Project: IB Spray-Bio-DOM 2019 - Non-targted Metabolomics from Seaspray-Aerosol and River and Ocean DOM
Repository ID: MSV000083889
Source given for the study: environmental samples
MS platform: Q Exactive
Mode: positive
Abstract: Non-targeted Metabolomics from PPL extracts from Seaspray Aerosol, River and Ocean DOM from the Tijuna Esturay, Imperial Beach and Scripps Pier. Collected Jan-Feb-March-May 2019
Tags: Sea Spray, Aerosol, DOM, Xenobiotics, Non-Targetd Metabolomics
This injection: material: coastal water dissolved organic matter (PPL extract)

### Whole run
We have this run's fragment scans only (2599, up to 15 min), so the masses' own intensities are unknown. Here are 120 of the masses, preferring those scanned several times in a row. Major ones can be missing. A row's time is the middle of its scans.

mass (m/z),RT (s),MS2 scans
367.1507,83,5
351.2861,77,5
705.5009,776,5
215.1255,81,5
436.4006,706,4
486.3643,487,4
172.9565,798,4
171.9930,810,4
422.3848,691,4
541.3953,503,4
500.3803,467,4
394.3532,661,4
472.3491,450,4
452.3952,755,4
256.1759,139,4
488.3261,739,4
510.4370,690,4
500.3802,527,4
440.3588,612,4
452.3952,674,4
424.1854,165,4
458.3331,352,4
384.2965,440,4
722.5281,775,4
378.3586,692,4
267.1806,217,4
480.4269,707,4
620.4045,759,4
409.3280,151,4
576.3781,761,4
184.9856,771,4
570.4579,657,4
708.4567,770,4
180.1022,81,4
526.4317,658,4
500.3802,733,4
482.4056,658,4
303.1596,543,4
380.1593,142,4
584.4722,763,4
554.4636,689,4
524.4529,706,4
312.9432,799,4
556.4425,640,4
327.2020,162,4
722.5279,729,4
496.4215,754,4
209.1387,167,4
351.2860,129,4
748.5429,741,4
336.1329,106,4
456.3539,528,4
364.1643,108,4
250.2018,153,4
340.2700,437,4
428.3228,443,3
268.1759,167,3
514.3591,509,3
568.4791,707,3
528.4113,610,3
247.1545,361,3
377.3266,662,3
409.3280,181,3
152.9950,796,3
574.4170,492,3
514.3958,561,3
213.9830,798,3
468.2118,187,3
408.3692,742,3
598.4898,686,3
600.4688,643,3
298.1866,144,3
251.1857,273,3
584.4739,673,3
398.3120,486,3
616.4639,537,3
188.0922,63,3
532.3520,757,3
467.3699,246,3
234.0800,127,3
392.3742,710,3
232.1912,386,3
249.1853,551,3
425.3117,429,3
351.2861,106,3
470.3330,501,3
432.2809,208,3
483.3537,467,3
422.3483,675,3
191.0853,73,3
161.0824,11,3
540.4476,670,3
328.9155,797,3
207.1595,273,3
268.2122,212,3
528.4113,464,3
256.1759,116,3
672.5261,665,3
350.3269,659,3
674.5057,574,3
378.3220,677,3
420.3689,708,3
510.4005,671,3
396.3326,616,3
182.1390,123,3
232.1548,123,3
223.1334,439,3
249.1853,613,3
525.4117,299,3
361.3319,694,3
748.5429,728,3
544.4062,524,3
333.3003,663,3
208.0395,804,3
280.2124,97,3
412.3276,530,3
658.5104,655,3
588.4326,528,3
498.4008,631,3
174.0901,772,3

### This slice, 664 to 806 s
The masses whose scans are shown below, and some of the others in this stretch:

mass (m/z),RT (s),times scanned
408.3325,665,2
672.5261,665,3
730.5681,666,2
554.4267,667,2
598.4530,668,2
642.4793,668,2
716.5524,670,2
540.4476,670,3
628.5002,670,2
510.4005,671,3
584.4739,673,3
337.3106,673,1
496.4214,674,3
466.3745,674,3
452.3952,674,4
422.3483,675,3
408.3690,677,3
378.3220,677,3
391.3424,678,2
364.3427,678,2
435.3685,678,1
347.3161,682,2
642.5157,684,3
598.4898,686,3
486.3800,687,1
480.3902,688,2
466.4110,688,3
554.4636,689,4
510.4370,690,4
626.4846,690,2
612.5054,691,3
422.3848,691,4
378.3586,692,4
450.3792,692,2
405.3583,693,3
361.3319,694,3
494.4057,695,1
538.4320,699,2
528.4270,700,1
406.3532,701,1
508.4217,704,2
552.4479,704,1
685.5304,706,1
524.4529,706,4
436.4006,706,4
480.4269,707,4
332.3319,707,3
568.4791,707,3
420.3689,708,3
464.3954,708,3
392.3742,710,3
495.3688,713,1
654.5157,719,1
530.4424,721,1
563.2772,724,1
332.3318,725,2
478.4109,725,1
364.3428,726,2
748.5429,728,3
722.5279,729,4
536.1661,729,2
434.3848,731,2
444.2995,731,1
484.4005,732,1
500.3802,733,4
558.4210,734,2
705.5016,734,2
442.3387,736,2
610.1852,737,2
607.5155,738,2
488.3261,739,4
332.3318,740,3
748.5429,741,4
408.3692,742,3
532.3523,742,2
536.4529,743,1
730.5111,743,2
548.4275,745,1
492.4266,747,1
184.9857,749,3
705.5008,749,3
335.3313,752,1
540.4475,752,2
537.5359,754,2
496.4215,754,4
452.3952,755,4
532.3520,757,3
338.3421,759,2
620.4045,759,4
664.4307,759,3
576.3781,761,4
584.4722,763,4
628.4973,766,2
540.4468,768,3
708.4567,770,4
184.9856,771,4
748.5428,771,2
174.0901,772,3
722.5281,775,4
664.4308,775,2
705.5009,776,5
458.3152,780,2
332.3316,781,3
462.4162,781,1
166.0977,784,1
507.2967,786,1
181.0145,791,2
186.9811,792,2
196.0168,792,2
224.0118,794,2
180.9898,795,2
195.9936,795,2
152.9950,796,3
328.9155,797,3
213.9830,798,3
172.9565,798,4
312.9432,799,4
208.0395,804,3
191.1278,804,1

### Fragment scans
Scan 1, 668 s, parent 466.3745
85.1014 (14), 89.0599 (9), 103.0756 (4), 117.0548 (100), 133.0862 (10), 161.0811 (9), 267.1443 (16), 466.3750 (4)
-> Tentatively CCCCCCCCCCCCCOCCOCCOCCOCCOCC(=O)OC or a related isomer (C24H48O7, [M+NH4]+). Estimated probability 0.62. Class: Carboxylic acids and derivatives.

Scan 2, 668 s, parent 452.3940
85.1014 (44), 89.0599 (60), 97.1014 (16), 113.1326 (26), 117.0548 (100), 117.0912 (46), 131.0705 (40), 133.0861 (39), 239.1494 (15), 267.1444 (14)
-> Likely formula C24H50O6 ([M+NH4]+, ion C24H54NO6+). A better scan would help confirm this. Estimated probability 0.88.
Structure candidates for C24H50O6 [M+NH4]+, most likely first: CCCCCCCCCCCCOCC(C)OCC(C)OCCOCCOCCO (0.06) | CCCCCCCCCCCCCCOCCOCCOCCOCCOCCO (0.06) | not listed (0.88)

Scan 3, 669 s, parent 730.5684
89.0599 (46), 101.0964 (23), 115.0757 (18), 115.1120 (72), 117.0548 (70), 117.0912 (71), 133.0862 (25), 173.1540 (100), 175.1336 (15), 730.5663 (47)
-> Likely formula C37H76O12 ([M+NH4]+, ion C37H80NO12+). A better scan would help confirm this. Estimated probability 0.82.

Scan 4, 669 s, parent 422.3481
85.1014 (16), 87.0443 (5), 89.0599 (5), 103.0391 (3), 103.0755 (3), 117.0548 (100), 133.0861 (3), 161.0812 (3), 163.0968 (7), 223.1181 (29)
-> Tentatively methyl 2-[2-[2-(2-tridecoxyethoxy)ethoxy]ethoxy]acetate, CCCCCCCCCCCCCOCCOCCOCCOCC(=O)OC or a related isomer (C22H44O6, [M+NH4]+). Estimated probability 0.62. Class: Carboxylic acids and derivatives.

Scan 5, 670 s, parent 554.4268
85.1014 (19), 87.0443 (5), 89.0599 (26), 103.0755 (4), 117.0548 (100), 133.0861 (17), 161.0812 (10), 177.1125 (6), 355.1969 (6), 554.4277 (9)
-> [M+NH4]+ of C28H56O9; probably CCCCCCCCCCCCCOCCOCCOCCOCCOCCOCCOCC(=O)OC or a near isomer. Estimated probability 0.71.

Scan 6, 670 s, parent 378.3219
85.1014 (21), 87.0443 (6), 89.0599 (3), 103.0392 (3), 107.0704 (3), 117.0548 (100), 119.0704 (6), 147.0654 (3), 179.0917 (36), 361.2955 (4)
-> Fragments: 179.0917 C7H15O5+, 119.0704 C5H11O3+, 117.0548 C5H9O3+, 85.1014 C6H13+. Tentatively methyl 2-[2-(2-tridecoxyethoxy)ethoxy]acetate, CCCCCCCCCCCCCOCCOCCOCC(=O)OC or a related isomer (C20H40O5, [M+NH4]+). Estimated probability 0.54.

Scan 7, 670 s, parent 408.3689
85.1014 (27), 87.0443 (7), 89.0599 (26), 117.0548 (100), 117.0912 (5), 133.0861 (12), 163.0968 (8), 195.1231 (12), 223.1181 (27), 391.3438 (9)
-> Tentatively 2-[2-[2-(2-tetradecoxyethoxy)ethoxy]ethoxy]ethanol, CCCCCCCCCCCCCCOCCOCCOCCOCCO or a related isomer (C22H46O5, [M+NH4]+). A better scan would help confirm this. Estimated probability 0.59.

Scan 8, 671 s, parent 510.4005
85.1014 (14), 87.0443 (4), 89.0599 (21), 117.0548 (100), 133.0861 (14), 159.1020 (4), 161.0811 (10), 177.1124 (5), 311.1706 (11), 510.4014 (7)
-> Tentatively CCCCCCCCCCCCCOCCOCCOCCOCCOCCOCC(=O)OC or a related isomer (C26H52O8, [M+NH4]+). Estimated probability 0.52. Class: Carboxylic acids and derivatives.

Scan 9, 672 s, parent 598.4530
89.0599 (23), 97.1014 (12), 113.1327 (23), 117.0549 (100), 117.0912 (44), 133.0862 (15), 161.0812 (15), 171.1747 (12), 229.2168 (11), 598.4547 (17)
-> Peaks explained: 161.0812 C7H13O4+, 117.0912 C6H13O2+, 117.0549 C5H9O3+, 113.1327 C8H17+, 97.1014 C7H13+, 89.0599 C4H9O2+. Tentatively CCCCCCCCCCCCCOCCOCCOCCOCCOCCOCCOCCOCC(=O)OC or a related isomer (C30H60O10, [M+NH4]+). Estimated probability 0.57. Class: Carboxylic acids and derivatives.

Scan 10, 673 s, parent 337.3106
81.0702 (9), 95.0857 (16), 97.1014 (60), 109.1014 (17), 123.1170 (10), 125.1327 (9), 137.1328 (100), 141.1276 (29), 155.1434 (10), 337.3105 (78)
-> Assigned ions: 137.1328 C10H17+, 97.1014 C7H13+. Ion formula C22H41O2+; adduct and structure open. Estimated probability 0.95.

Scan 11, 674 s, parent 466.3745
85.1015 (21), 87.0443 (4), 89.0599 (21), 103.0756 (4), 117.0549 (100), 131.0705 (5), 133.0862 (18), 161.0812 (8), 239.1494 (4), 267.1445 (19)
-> Assigned ions: 267.1445 C11H23O7+, 161.0812 C7H13O4+, 117.0549 C5H9O3+, 85.1015 C6H13+. Tentatively CCCCCCCCCCCCCOCCOCCOCCOCCOCC(=O)OC or a related isomer (C24H48O7, [M+NH4]+). Estimated probability 0.62.

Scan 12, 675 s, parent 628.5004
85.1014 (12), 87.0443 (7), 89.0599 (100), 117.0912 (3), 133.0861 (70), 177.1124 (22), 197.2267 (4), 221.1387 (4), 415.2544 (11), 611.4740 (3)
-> Peaks explained: 177.1124 C8H17O4+, 89.0599 C4H9O2+, 85.1014 C6H13+. Likely formula C32H66O10 ([M+NH4]+, ion C32H70NO10+). Estimated probability 0.96.

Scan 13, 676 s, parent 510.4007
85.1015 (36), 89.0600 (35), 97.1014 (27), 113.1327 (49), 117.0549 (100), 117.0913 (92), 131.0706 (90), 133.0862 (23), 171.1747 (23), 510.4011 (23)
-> Fragments: 131.0706 C6H11O3+, 117.0913 C6H13O2+, 117.0549 C5H9O3+. Likely formula C26H52O8 ([M+NH4]+, ion C26H56NO8+). Estimated probability 0.79.

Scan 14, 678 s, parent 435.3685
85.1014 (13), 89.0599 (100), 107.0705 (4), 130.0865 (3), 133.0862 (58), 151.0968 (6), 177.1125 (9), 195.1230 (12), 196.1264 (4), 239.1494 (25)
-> Appears at about the same time as scan 2, and the two masses fit one molecule, C24H50O6, as [M+NH4]+ there and [M+H]+ here. Tentatively CCCCCCCCCCCCCCOCCOCCOCCOCCOCCO or a related isomer (C24H50O6, [M+H]+). Estimated probability 0.57.

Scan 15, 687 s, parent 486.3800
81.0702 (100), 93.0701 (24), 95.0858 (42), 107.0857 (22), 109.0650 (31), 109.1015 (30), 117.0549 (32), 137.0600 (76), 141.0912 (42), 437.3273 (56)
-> Ion formula probably C27H52NO6+. Estimated probability 0.56.

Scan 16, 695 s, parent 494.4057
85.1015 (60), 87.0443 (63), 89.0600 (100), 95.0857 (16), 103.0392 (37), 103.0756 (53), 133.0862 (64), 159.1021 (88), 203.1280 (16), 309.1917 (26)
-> Likely formula C26H52O7 ([M+NH4]+, ion C26H56NO7+). Estimated probability 0.99.

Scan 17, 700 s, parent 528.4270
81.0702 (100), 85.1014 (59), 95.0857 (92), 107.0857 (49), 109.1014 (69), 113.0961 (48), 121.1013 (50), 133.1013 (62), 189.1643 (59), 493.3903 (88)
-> Ion formula C30H58NO6+; adduct and structure open. Estimated probability 0.97.

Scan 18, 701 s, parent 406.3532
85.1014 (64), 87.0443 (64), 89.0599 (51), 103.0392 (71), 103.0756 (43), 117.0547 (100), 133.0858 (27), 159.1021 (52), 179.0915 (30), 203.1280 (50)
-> Ion formula probably C22H48NO5+. Estimated probability 0.71.

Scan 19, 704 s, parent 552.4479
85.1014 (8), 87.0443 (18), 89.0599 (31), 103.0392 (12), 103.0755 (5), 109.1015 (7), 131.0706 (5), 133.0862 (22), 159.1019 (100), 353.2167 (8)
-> Likely formula C29H58O8 ([M+NH4]+, ion C29H62NO8+). Estimated probability 0.99.

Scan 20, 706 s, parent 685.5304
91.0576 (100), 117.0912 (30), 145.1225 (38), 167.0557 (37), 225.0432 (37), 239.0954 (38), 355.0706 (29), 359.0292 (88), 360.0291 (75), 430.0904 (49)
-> Small ions: 145.1225 C8H17O2+, 117.0912 C6H13O2+. No formula scored well. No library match.

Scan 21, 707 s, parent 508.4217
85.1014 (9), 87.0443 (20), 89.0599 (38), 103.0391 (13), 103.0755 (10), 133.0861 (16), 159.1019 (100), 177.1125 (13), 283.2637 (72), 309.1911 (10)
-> Likely formula C27H54O7 ([M+NH4]+, ion C27H58NO7+). Estimated probability 0.98.

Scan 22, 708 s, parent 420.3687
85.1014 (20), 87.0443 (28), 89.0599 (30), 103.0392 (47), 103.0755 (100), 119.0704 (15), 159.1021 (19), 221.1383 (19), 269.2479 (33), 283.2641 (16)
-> Likely formula C23H46O5 ([M+NH4]+, ion C23H50NO5+). Estimated probability 0.97.

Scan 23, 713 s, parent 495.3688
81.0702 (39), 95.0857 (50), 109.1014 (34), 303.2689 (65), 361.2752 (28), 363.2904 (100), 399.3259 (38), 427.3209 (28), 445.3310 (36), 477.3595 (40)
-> Ion formula C29H51O6+; adduct and structure open. Estimated probability 0.98.

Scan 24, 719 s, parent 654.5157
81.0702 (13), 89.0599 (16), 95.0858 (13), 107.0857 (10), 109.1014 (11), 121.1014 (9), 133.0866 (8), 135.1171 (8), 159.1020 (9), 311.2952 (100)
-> Likely formula C34H68O10 ([M+NH4]+, ion C34H72NO10+). Estimated probability 0.95.
Structure candidates for C34H68O10 [M+NH4]+, most likely first: CCCCCCCCCCCCCCCCCC(=O)OCCOCCOCCOCCOCCOCCOCCOCCO (0.49) | not listed (0.51)

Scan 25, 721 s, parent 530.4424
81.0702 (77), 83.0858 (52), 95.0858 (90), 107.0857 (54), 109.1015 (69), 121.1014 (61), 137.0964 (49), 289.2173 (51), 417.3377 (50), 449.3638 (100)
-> Likely formula C30H56O6 ([M+NH4]+, ion C30H60NO6+). Estimated probability 0.98.

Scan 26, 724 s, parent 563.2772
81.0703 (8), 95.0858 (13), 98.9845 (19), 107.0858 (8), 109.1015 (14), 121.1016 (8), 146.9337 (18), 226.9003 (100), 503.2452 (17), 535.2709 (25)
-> Small ions: 121.1016 C9H13+, 109.1015 C8H13+, 107.0858 C8H11+, 95.0858 C7H11+, 81.0703 C6H9+. No formula scored well. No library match.

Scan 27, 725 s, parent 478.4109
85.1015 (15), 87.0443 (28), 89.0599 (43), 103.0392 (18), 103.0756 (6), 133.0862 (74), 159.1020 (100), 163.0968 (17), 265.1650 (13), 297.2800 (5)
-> Assigned ions: 265.1650 C12H25O6+, 163.0968 C7H15O4+, 159.1020 C8H15O3+, 103.0392 C4H7O3+, 87.0443 C4H7O2+, 85.1015 C6H13+. Likely formula C26H52O6 ([M+NH4]+, ion C26H56NO6+). Estimated probability 0.97.

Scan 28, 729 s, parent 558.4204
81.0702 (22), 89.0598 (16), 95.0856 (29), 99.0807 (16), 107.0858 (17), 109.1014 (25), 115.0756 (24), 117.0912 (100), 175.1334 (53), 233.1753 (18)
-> [M+NH4]+ of C27H56O10; best candidate, uncertain: PPG (9), CC(O)COC(C)COC(C)COC(C)COC(C)COC(C)COC(C)COC(C)COC(C)CO. A better scan would help confirm this. Estimated probability 0.69.
Structure candidates for C27H56O10 [M+NH4]+, most likely first: PPG (9), CC(O)COC(C)COC(C)COC(C)COC(C)COC(C)COC(C)COC(C)COC(C)CO (0.69) | not listed (0.31)

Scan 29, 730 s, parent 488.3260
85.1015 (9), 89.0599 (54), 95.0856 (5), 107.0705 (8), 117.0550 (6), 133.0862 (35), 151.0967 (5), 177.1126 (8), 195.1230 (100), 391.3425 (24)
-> Tentatively CCCCCCCCCCCCCCOCCOCCOCCOCCOS(=O)(=O)O or a related isomer (C22H46O8S, [M+NH4]+). Estimated probability 0.63.

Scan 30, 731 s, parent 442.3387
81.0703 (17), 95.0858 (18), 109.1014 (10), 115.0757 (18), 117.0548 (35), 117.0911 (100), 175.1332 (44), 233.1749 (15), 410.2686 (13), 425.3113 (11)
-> Precursor loses NH3 to 425.3113. [M+NH4]+ of C21H44O8; best candidate, uncertain: PPG (7), CC(O)COC(C)COC(C)COC(C)COC(C)COC(C)COC(C)CO. A better scan would help confirm this. Estimated probability 0.51.
Structure candidates for C21H44O8 [M+NH4]+, most likely first: PPG (7), CC(O)COC(C)COC(C)COC(C)COC(C)COC(C)COC(C)CO (0.51) | CC(O)COCC(C)OCC(C)OCC(C)OCC(C)OCC(C)OCC(C)O (0.03) | not listed (0.46)

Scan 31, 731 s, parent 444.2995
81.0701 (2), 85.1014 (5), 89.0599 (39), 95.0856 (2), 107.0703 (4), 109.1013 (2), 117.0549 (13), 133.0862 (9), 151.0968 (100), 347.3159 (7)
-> Assigned product ions: 151.0968 C6H15O4+, 117.0549 C5H9O3+, 89.0599 C4H9O2+. Tentatively 2-[2-(2-tetradecoxyethoxy)ethoxy]ethyl hydrogen sulfate, CCCCCCCCCCCCCCOCCOCCOCCOS(=O)(=O)O or a related isomer (C20H42O7S, [M+NH4]+). Estimated probability 0.69. Class: Organic sulfuric acids and derivatives.

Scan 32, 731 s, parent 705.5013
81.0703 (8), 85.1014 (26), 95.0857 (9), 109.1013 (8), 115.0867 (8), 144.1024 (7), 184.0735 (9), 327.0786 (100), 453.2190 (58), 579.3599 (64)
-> Small ions: 115.0867 C5H11N2O+, 109.1013 C8H13+, 95.0857 C7H11+, 85.1014 C6H13+, 81.0703 C6H9+. No formula scored well. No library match.

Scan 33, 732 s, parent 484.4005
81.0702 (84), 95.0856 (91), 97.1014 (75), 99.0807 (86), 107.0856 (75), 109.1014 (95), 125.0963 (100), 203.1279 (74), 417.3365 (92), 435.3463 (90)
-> Likely formula C28H50O5 ([M+NH4]+, ion C28H54NO5+). Estimated probability 0.86.

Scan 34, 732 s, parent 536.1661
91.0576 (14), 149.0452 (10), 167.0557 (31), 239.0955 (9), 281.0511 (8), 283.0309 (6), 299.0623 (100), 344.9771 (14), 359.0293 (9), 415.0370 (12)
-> Likely siloxane background ion. Estimated probability 0.95.

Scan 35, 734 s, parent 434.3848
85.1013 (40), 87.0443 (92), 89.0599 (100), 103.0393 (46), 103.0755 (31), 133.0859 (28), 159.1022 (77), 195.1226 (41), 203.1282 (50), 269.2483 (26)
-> Ion formula probably C24H52NO5+. Estimated probability 0.88. Class: Organooxygen compounds. A better scan would help confirm this.

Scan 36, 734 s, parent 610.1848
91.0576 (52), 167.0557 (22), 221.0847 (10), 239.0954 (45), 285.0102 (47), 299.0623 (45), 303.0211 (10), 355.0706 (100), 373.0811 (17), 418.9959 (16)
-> Likely siloxane background ion. Estimated probability 0.95.

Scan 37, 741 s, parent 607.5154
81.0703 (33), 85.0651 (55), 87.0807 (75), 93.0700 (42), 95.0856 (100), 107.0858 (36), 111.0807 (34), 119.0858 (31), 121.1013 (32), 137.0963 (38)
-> Small ions: 137.0963 C9H13O+, 95.0856 C7H11+, 93.0700 C7H9+, 87.0807 C5H11O+, 85.0651 C5H9O+. Formula candidates: C34H71O8+ 0.68. The first would be C34H70O8 as [M+H]+. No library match.

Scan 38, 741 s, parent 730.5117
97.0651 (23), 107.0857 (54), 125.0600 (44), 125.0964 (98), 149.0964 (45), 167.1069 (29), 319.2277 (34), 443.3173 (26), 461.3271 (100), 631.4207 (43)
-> Fragment formulas: 631.4207 C37H59O8+, 319.2277 C20H31O3+, 149.0964 C10H13O+, 125.0964 C8H13O+, 125.0600 C7H9O2+, 107.0857 C8H11+. Ion formula C39H72NO11+; adduct and structure open. Estimated probability 0.97.

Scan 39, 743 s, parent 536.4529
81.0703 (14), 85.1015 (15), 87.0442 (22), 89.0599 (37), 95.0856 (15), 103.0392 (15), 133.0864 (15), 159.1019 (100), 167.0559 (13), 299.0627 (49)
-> Small ions: 159.1019 C8H15O3+, 103.0392 C4H7O3+, 89.0599 C4H9O2+, 87.0442 C4H7O2+, 85.1015 C6H13+. Possible markers: 89.0599 (polyethylene glycol unit). No formula scored well. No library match.

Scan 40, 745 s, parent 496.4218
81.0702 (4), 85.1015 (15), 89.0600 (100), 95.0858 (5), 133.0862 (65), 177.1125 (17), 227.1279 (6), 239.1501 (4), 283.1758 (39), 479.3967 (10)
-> Likely formula C26H54O7 ([M+NH4]+, ion C26H58NO7+). Estimated probability 0.88.

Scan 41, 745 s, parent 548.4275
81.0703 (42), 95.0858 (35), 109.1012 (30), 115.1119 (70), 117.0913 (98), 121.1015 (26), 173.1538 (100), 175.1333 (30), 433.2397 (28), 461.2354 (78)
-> Small ions: 173.1538 C10H21O2+, 117.0913 C6H13O2+, 115.1119 C7H15O+, 95.0858 C7H11+, 81.0703 C6H9+. No formula scored well. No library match.

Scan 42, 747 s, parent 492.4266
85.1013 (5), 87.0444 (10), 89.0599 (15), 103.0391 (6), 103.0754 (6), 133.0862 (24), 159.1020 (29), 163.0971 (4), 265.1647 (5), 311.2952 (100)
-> Ion formula probably C27H58NO6+. Another ion of the same compound would help confirm this. Some main peaks are unassigned, so the spectrum may be mixed.

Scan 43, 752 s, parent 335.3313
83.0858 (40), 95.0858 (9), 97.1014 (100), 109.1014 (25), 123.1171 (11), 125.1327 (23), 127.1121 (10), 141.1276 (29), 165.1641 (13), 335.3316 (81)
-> Fragments: 97.1014 C7H13+, 83.0858 C6H11+. Ion formula C23H43O+; adduct and structure open. Estimated probability 0.91.

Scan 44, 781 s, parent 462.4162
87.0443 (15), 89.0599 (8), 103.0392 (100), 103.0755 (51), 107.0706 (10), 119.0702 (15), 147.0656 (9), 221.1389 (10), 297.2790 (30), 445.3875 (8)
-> Fragment formulas: 103.0755 C5H11O2+, 103.0392 C4H7O3+, 87.0443 C4H7O2+. Likely formula C26H52O5 ([M+NH4]+, ion C26H56NO5+). Estimated probability 0.87.

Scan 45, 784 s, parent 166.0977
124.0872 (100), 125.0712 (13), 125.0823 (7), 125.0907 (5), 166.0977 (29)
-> Fragment formulas: 125.0712 C6H9N2O+, 124.0872 C6H10N3+. Likely formula C8H11N3O ([M+H]+, ion C8H12N3O+). Estimated probability 0.88.
Structure candidates for C8H11N3O [M+H]+, most likely first: N-(2,5-dimethylpyrimidin-4-yl)acetamide, CC(=O)Nc1nc(C)ncc1C (in silico) (0.09) | CC(=O)Nc1cnc(C)nc1C (in silico) (0.04) | CC(=O)Nc1nc(C)cnc1C (in silico) (0.04) | not listed (0.83)

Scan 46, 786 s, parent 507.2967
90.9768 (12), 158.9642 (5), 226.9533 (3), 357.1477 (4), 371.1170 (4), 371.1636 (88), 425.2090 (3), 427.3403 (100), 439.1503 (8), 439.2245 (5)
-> Precursor loses SO3 to 427.3403. Ion formula C23H48NaO8S+; adduct and structure open. Another ion of the same compound would help confirm this.

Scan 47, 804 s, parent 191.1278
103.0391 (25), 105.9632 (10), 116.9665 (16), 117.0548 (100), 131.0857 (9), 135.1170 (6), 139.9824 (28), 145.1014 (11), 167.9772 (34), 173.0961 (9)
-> Likely formula C9H18O4 ([M+H]+, ion C9H19O4+). Estimated probability 0.87.

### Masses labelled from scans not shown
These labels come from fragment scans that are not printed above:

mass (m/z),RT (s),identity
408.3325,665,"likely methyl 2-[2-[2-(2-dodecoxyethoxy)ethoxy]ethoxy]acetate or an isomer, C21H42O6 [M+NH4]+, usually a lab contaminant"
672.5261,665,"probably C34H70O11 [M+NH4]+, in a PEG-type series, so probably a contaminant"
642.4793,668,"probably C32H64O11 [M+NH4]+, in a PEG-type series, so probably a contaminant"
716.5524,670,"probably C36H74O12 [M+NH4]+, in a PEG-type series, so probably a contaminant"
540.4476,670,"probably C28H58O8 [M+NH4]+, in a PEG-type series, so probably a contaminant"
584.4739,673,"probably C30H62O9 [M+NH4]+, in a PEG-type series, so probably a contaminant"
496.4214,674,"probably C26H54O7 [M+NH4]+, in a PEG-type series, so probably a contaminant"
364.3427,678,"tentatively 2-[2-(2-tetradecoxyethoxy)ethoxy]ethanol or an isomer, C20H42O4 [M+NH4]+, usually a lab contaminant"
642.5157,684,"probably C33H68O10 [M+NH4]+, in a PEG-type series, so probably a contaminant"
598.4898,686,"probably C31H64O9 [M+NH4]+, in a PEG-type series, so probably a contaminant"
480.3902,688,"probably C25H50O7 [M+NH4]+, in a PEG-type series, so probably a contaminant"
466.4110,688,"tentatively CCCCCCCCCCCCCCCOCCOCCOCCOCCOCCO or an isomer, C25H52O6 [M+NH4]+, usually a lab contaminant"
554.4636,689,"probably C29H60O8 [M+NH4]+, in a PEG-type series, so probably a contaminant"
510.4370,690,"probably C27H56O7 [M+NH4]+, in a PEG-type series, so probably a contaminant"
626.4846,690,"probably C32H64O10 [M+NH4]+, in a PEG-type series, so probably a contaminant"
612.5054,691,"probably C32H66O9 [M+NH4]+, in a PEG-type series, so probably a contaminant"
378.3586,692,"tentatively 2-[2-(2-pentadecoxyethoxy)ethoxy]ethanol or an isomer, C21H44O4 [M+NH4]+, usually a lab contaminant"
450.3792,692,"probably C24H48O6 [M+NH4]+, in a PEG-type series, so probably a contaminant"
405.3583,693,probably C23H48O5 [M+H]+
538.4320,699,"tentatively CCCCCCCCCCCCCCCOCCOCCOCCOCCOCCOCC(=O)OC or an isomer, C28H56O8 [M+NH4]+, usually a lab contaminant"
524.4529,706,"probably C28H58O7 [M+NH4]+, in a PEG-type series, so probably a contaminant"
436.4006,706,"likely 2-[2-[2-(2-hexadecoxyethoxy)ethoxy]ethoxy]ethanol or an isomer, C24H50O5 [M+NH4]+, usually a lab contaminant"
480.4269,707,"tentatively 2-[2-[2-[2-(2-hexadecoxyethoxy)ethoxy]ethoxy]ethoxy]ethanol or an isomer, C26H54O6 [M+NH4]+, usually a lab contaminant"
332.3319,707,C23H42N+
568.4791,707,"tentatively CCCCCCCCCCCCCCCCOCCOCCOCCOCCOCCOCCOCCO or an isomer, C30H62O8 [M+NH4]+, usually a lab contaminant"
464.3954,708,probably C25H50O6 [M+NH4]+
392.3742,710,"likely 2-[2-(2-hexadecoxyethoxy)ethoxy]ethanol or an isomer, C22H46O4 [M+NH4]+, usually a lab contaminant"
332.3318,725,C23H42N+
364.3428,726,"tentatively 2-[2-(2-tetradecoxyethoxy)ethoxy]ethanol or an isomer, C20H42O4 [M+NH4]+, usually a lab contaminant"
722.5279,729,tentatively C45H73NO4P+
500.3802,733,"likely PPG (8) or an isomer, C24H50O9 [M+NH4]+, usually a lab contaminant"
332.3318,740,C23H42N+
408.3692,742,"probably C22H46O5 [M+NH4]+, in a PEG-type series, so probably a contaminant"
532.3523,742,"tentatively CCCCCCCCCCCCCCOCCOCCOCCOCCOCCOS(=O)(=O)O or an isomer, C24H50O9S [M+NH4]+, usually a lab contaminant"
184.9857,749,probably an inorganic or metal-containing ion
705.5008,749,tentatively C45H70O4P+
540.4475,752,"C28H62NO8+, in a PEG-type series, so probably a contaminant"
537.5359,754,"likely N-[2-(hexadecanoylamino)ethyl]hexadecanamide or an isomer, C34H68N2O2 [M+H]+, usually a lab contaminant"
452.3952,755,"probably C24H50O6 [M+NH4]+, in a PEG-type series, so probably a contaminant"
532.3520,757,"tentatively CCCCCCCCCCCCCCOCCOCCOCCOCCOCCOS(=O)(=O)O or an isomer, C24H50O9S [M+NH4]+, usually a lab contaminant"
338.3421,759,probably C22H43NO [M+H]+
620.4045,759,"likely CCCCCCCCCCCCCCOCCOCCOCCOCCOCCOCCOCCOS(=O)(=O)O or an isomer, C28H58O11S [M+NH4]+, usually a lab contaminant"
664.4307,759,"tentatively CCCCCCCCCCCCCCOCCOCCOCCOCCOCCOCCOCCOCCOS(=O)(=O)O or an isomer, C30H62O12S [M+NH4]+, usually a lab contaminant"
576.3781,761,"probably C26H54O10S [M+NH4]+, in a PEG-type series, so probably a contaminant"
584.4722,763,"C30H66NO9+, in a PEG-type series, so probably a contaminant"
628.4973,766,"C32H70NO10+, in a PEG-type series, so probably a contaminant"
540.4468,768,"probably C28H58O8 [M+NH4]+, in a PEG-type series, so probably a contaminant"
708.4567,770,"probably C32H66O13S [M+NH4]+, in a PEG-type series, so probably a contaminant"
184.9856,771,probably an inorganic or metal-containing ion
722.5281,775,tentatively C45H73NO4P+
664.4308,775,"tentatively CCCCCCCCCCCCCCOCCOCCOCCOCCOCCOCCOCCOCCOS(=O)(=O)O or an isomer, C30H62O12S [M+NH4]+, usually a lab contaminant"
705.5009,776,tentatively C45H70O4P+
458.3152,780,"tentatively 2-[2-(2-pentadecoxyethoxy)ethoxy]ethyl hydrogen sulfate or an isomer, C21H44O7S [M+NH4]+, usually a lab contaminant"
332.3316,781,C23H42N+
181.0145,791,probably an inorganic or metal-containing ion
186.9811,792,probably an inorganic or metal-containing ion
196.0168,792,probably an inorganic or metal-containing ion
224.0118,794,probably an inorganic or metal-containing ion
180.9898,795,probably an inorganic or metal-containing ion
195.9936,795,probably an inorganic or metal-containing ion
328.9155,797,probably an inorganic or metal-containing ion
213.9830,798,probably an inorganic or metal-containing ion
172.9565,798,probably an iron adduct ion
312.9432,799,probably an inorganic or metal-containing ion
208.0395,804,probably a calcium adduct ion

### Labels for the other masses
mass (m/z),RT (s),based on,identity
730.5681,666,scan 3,"probably C37H76O12 [M+NH4]+, in a PEG-type series, so probably a contaminant"
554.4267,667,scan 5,"likely CCCCCCCCCCCCCOCCOCCOCCOCCOCCOCCOCC(=O)OC or an isomer, C28H56O9 [M+NH4]+, usually a lab contaminant"
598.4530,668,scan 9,"tentatively CCCCCCCCCCCCCOCCOCCOCCOCCOCCOCCOCCOCC(=O)OC or an isomer, C30H60O10 [M+NH4]+, usually a lab contaminant"
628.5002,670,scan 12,"probably C32H66O10 [M+NH4]+, in a PEG-type series, so probably a contaminant"
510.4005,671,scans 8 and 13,"tentatively CCCCCCCCCCCCCOCCOCCOCCOCCOCCOCC(=O)OC or an isomer, C26H52O8 [M+NH4]+, usually a lab contaminant"
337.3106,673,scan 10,C22H41O2+
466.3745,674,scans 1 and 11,"tentatively CCCCCCCCCCCCCOCCOCCOCCOCCOCC(=O)OC or an isomer, C24H48O7 [M+NH4]+, usually a lab contaminant"
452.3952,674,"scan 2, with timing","probably [M+NH4]+ of the molecule that gives 435.3685 (tentatively CCCCCCCCCCCCCCOCCOCCOCCOCCOCCO or an isomer), usually a lab contaminant"
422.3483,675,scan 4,"tentatively methyl 2-[2-[2-(2-tridecoxyethoxy)ethoxy]ethoxy]acetate or an isomer, C22H44O6 [M+NH4]+, usually a lab contaminant"
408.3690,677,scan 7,"tentatively 2-[2-[2-(2-tetradecoxyethoxy)ethoxy]ethoxy]ethanol or an isomer, C22H46O5 [M+NH4]+, usually a lab contaminant"
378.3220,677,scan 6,"tentatively methyl 2-[2-(2-tridecoxyethoxy)ethoxy]acetate or an isomer, C20H40O5 [M+NH4]+, usually a lab contaminant"
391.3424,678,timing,"probably [M+H]+ of the molecule that gives 408.3690 (C22H46O5), usually a lab contaminant"
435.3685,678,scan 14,"tentatively CCCCCCCCCCCCCCOCCOCCOCCOCCOCCO or an isomer, C24H50O6 [M+H]+, usually a lab contaminant"
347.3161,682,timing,"probably [M+H]+ of the molecule that gives 364.3427 (tentatively 2-[2-(2-tetradecoxyethoxy)ethoxy]ethanol or an isomer), usually a lab contaminant"
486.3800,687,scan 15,tentatively C27H52NO6+
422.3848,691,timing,probably [M+NH4]+ of the molecule that gives 405.3583 (C23H48O5)
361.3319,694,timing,"probably [M+H]+ of the molecule that gives 378.3586 (tentatively 2-[2-(2-pentadecoxyethoxy)ethoxy]ethanol or an isomer), usually a lab contaminant"
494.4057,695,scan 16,"probably C26H52O7 [M+NH4]+, in a PEG-type series, so probably a contaminant"
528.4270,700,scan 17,C30H58NO6+
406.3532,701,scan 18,"tentatively C22H48NO5+, in a PEG-type series, so probably a contaminant"
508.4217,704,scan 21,probably C27H54O7 [M+NH4]+
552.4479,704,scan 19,probably C29H58O8 [M+NH4]+
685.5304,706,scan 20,no label
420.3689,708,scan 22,probably C23H46O5 [M+NH4]+
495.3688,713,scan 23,C29H51O6+
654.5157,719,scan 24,probably C34H68O10 [M+NH4]+
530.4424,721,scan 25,probably C30H56O6 [M+NH4]+
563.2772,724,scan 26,no label
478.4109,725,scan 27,probably C26H52O6 [M+NH4]+
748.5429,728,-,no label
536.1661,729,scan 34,probably a siloxane background ion
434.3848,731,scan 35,tentatively C24H52NO5+
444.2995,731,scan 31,"tentatively 2-[2-(2-tetradecoxyethoxy)ethoxy]ethyl hydrogen sulfate or an isomer, C20H42O7S [M+NH4]+, usually a lab contaminant"
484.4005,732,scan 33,probably C28H50O5 [M+NH4]+
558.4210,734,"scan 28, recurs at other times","tentatively PPG (9), C27H56O10 [M+NH4]+, usually a lab contaminant (perhaps background, or a peak's tail)"
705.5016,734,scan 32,no label
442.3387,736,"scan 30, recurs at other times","tentatively PPG (7), C21H44O8 [M+NH4]+, usually a lab contaminant (perhaps background, or a peak's tail)"
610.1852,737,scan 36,probably a siloxane background ion
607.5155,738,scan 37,no label
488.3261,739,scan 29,"tentatively CCCCCCCCCCCCCCOCCOCCOCCOCCOS(=O)(=O)O or an isomer, C22H46O8S [M+NH4]+, usually a lab contaminant"
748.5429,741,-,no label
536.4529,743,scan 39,no label
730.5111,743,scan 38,C39H72NO11+
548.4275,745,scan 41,no label
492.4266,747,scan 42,tentatively C27H58NO6+ (the spectrum may be mixed)
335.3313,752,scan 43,C23H43O+
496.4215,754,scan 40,"probably C26H54O7 [M+NH4]+, in a PEG-type series, so probably a contaminant"
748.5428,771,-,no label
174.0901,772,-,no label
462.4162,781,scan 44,probably C26H52O5 [M+NH4]+
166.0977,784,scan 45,probably C8H11N3O [M+H]+
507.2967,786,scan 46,probably C23H48NaO8S+
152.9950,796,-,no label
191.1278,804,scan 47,probably C9H18O4 [M+H]+

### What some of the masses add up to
- At 677 s, 2 masses probably come from one molecule, tentatively 2-[2-[2-(2-tetradecoxyethoxy)ethoxy]ethoxy]ethanol or an isomer (C22H46O5), usually a lab contaminant: 408.3690 [M+NH4]+ and 391.3424 [M+H]+.
- At 678 s, 2 masses probably come from one molecule, tentatively 2-[2-(2-tetradecoxyethoxy)ethoxy]ethanol or an isomer (C20H42O4), usually a lab contaminant: 364.3427 [M+NH4]+ and 347.3161 [M+H]+.
- At 678 s, 2 masses probably come from one molecule, tentatively CCCCCCCCCCCCCCOCCOCCOCCOCCOCCO or an isomer (C24H50O6), usually a lab contaminant: 435.3685 [M+H]+ and 452.3952 [M+NH4]+.
- At 692 s, 2 masses probably come from one molecule, tentatively 2-[2-(2-pentadecoxyethoxy)ethoxy]ethanol or an isomer (C21H44O4), usually a lab contaminant: 378.3586 [M+NH4]+ and 361.3319 [M+H]+.
- At 693 s, 2 masses probably come from one molecule, C23H48O5: 405.3583 [M+H]+ and 422.3848 [M+NH4]+.